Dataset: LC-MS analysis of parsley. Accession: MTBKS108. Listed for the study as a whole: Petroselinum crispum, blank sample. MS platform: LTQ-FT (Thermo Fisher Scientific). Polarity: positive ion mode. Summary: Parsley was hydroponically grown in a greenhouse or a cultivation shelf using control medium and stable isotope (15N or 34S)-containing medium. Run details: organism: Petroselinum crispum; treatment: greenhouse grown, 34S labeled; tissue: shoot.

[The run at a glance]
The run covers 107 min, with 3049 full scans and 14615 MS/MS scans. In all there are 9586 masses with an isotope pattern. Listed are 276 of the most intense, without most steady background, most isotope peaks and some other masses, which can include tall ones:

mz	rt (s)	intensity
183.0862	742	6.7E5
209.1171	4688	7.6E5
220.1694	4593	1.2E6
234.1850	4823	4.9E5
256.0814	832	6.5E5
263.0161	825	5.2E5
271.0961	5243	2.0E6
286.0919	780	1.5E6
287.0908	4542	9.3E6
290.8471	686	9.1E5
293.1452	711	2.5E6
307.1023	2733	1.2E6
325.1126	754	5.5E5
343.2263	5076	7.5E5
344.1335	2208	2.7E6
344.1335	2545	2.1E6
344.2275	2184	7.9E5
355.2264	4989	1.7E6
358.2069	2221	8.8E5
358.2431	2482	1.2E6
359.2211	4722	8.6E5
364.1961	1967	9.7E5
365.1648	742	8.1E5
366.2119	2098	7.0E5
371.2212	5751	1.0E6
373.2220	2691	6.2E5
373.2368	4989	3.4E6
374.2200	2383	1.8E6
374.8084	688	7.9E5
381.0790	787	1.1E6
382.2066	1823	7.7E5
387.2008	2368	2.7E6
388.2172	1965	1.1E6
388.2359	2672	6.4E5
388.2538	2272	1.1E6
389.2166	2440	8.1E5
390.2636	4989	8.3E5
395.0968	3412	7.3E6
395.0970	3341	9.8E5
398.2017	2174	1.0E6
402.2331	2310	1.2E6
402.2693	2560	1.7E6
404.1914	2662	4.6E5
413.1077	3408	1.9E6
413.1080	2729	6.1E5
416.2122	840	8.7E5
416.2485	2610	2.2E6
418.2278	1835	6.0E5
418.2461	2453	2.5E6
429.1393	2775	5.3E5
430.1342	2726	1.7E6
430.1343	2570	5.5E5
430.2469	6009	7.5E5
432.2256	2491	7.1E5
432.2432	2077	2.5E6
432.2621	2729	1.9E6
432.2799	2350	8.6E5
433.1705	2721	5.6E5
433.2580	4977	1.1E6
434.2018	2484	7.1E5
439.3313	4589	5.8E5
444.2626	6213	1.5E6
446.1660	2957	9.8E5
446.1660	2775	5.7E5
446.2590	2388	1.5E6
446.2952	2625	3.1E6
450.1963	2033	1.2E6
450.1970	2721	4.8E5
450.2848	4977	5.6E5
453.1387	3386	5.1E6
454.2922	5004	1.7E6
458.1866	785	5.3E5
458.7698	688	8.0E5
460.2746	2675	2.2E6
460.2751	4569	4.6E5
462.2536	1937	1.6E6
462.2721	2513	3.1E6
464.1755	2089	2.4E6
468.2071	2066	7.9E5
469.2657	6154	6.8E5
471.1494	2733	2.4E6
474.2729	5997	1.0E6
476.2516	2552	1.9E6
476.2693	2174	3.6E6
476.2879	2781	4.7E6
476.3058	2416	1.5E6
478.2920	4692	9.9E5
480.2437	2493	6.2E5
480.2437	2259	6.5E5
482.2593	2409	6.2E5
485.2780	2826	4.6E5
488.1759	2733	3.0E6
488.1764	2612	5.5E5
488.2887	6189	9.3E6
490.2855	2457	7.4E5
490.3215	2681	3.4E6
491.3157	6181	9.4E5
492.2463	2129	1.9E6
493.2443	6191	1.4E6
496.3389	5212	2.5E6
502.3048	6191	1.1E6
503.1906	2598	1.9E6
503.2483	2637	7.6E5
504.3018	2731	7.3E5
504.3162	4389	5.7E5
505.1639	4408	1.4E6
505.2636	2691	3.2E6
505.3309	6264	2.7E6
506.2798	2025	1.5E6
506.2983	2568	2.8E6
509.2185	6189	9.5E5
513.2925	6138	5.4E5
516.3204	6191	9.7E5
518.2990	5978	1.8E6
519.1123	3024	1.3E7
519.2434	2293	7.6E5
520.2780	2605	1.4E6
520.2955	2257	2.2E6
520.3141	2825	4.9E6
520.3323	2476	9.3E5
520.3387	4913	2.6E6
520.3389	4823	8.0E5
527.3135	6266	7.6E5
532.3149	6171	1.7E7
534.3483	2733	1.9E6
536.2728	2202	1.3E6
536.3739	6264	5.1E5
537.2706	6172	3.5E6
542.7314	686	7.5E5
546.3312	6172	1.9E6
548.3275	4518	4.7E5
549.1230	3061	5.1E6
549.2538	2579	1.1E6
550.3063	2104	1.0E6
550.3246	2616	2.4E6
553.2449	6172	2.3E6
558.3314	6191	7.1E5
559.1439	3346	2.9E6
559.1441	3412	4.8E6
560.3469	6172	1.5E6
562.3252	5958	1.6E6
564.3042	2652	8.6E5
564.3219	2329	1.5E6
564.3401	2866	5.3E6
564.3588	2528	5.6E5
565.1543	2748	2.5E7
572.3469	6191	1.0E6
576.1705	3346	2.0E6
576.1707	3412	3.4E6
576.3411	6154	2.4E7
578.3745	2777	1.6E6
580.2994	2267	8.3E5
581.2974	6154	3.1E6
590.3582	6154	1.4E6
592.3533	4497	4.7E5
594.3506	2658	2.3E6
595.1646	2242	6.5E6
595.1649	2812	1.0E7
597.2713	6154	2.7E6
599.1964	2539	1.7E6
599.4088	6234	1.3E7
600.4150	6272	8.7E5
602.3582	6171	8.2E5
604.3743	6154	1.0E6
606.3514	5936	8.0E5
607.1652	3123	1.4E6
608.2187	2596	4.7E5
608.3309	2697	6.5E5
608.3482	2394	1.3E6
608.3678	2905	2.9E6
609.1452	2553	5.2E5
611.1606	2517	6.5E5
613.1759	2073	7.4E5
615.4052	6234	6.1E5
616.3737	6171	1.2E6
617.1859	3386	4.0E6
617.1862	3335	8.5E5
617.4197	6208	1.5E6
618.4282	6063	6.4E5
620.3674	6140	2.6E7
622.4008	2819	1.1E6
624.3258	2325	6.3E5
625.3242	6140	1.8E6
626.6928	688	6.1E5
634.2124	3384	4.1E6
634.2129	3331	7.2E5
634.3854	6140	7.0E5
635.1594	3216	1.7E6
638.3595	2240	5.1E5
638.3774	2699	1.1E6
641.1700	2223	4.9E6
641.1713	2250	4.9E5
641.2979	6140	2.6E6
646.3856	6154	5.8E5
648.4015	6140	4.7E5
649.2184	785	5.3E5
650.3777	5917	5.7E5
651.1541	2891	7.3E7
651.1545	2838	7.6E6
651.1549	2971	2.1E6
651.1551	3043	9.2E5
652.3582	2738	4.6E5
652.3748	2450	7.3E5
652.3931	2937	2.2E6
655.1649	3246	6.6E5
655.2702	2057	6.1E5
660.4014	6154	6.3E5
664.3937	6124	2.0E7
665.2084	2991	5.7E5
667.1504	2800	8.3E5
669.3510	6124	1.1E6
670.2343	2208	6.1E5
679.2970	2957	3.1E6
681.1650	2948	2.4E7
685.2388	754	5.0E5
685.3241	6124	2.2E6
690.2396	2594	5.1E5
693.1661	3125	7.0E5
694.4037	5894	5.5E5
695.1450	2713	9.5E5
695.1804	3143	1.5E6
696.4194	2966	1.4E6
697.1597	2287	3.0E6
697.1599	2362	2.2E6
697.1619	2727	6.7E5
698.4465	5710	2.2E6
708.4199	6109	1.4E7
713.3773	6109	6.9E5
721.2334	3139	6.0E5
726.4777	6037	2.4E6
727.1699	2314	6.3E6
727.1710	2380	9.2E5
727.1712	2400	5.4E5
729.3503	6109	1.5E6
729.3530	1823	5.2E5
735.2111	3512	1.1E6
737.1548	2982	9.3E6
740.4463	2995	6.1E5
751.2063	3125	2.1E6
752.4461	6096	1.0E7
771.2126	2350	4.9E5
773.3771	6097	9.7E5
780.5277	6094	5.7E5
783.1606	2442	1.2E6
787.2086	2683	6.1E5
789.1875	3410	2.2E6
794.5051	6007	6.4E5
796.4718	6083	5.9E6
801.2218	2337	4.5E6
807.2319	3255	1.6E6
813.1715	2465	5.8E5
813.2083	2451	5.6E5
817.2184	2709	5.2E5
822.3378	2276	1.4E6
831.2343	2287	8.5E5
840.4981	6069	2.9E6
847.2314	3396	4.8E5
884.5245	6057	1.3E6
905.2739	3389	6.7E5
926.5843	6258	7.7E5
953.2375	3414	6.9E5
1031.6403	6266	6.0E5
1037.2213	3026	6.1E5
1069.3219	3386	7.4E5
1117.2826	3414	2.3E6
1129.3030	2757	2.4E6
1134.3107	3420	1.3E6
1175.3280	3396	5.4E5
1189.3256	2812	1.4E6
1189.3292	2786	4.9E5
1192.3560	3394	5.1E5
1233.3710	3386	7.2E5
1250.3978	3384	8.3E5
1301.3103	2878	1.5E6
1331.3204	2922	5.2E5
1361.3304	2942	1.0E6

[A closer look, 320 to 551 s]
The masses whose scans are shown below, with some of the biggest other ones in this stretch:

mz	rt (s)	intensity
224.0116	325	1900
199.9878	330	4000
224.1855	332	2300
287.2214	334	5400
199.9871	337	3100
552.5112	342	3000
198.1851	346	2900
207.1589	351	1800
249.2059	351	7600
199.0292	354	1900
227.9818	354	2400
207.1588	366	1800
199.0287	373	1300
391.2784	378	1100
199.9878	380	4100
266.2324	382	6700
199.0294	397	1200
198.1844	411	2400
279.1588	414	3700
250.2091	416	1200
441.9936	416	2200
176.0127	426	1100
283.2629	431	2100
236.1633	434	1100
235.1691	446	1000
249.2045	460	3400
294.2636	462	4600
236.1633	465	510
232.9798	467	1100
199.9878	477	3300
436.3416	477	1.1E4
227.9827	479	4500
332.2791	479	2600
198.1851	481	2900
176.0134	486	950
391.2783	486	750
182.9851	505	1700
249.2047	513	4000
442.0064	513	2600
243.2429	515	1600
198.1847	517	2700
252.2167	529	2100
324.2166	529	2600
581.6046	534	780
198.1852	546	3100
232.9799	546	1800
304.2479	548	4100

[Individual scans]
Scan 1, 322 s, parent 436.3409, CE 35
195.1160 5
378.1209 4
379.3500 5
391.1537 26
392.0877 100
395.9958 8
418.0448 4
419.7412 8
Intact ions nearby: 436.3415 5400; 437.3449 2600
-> Best ion formula, uncertain: C26H46NO4+. This scan alone may not settle the call. Much of the strong signal is not assigned to this ion.

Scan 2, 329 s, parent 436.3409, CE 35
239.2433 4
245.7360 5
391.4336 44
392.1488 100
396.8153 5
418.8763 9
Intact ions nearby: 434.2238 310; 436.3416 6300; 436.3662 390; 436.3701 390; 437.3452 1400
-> Best ion formula, uncertain: C26H46NO4+. This scan alone may not settle the call. Much of the strong signal is not assigned to this ion.

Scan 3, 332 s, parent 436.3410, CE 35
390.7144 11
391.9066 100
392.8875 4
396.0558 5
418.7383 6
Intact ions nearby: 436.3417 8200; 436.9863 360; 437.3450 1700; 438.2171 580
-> Best ion formula, uncertain: C26H46NO4+. This scan alone may not settle the call. Much of the strong signal is not assigned to this ion.

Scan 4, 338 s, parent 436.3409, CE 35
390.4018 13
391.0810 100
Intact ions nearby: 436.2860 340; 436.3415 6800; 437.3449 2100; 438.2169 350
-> Best ion formula, uncertain: C26H46NO4+. This scan alone may not settle the call. Much of the strong signal is not assigned to this ion.

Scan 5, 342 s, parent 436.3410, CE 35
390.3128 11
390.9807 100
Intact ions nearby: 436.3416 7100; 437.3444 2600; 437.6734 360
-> Best ion formula, uncertain: C26H46NO4+. This scan alone may not settle the call. Much of the strong signal is not assigned to this ion.

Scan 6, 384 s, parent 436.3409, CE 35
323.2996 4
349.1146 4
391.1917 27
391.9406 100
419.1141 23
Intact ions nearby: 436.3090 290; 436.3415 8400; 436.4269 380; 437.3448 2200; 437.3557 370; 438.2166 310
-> Best ion formula, uncertain: C26H46NO4+. This scan alone may not settle the call. Much of the strong signal is not assigned to this ion.

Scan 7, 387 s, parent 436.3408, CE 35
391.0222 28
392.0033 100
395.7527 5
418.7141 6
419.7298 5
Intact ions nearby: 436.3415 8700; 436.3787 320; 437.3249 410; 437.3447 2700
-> Best ion formula, uncertain: C26H46NO4+. This scan alone may not settle the call. Much of the strong signal is not assigned to this ion.

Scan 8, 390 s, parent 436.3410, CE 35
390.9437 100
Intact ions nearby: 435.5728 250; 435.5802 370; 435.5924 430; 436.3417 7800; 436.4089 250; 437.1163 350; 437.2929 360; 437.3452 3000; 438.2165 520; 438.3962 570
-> Best ion formula, uncertain: C26H46NO4+. This scan alone may not settle the call. Much of the strong signal is not assigned to this ion.

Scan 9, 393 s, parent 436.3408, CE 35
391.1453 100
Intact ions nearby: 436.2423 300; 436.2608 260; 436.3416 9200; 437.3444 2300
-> Best ion formula, uncertain: C26H46NO4+. This scan alone may not settle the call. Much of the strong signal is not assigned to this ion.

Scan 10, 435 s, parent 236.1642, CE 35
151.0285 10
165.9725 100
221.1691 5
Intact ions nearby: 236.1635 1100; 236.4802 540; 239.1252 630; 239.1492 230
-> Best ion formula, uncertain: C14H22NO2+. Much of the strong signal is not assigned to this ion.

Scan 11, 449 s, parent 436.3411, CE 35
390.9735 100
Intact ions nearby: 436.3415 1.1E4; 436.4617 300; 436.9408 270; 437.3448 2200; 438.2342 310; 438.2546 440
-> Best ion formula, uncertain: C26H46NO4+. This scan alone may not settle the call. Much of the strong signal is not assigned to this ion.

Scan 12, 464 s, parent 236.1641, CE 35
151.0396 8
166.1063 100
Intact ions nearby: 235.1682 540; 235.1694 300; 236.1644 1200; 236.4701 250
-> Best ion formula, uncertain: C14H22NO2+. Much of the strong signal is not assigned to this ion.

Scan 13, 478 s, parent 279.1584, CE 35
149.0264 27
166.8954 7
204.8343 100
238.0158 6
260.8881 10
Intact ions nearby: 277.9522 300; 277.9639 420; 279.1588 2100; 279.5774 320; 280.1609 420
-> Best ion formula, uncertain: C16H23O4+. May be an in-source fragment. Much of the strong signal is not assigned to this ion.

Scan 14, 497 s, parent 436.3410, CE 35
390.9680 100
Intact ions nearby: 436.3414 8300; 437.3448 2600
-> Best ion formula, uncertain: C26H46NO4+. This scan alone may not settle the call. Much of the strong signal is not assigned to this ion.

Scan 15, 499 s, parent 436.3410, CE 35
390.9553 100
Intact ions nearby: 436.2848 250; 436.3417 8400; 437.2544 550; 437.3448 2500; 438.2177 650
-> Best ion formula, uncertain: C26H46NO4+. This scan alone may not settle the call. Much of the strong signal is not assigned to this ion.

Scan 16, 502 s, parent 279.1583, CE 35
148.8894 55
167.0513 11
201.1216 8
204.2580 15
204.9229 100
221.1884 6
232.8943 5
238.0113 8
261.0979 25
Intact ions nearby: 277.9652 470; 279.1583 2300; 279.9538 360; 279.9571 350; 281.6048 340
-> Best ion formula, uncertain: C16H23O4+. This scan alone may not settle the call. Much of the strong signal is not assigned to this ion.

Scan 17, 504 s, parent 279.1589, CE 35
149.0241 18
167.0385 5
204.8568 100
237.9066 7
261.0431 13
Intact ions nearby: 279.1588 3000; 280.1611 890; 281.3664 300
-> Best ion formula, uncertain: C16H23O4+. Much of the strong signal is not assigned to this ion.

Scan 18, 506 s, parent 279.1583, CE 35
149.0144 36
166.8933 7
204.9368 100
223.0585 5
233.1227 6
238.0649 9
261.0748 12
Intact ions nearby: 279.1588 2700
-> Best ion formula, uncertain: C16H23O4+. This scan alone may not settle the call. Much of the strong signal is not assigned to this ion.

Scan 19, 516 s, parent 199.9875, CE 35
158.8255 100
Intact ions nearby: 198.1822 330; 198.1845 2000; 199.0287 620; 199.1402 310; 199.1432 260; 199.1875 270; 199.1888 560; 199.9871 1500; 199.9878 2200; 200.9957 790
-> Likely inorganic or metal-containing ion. This scan alone may not settle the call. The spectrum may be mixed.

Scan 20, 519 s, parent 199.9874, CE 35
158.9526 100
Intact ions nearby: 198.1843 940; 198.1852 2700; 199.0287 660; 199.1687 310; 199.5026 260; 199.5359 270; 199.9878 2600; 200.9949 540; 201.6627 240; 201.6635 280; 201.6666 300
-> Likely inorganic or metal-containing ion. This scan alone may not settle the call.

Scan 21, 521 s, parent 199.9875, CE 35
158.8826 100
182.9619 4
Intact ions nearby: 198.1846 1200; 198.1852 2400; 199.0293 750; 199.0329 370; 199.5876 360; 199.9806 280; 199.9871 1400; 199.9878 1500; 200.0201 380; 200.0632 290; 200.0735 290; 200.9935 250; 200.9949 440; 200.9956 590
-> Likely inorganic or metal-containing ion. This scan alone may not settle the call. The spectrum may be mixed.

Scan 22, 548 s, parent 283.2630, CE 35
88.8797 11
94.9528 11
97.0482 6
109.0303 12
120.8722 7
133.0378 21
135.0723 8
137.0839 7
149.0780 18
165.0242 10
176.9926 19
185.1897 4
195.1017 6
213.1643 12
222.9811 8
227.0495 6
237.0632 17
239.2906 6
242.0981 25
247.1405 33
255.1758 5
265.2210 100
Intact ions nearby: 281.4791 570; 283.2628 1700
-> Best ion formula, uncertain: C18H35O2+. Much of the strong signal is not assigned to this ion.

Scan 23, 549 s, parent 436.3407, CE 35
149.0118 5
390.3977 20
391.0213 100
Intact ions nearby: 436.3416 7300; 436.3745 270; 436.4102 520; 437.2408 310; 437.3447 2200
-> Best ion formula, uncertain: C26H46NO4+. This scan alone may not settle the call. Much of the strong signal is not assigned to this ion.

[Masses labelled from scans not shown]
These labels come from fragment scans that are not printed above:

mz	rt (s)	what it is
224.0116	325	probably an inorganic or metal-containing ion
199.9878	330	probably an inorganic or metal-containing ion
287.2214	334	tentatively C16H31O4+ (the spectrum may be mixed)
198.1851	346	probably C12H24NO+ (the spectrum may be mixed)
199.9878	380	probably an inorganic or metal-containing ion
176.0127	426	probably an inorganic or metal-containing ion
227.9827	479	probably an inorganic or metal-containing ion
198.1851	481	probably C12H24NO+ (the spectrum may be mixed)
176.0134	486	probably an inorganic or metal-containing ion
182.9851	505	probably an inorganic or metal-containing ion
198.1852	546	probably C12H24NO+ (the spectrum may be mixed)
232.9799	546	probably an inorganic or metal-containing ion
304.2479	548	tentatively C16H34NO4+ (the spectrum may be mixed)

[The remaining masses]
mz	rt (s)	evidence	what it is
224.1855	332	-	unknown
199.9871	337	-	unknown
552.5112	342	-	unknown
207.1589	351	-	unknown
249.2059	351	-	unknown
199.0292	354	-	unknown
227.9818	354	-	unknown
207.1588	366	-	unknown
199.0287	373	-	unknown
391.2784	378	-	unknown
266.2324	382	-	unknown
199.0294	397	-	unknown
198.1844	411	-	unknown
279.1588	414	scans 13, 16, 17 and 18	tentatively C16H23O4+ (the spectrum may be mixed)
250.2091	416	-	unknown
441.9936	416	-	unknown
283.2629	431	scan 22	tentatively C18H35O2+ (the spectrum may be mixed)
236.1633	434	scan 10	tentatively C14H22NO2+ (the spectrum may be mixed)
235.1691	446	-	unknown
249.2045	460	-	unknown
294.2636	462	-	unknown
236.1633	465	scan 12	tentatively C14H22NO2+ (the spectrum may be mixed)
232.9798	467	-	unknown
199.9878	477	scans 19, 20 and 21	probably an inorganic or metal-containing ion
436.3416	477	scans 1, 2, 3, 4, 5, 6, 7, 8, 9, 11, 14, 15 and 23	tentatively C26H46NO4+ (the spectrum may be mixed)
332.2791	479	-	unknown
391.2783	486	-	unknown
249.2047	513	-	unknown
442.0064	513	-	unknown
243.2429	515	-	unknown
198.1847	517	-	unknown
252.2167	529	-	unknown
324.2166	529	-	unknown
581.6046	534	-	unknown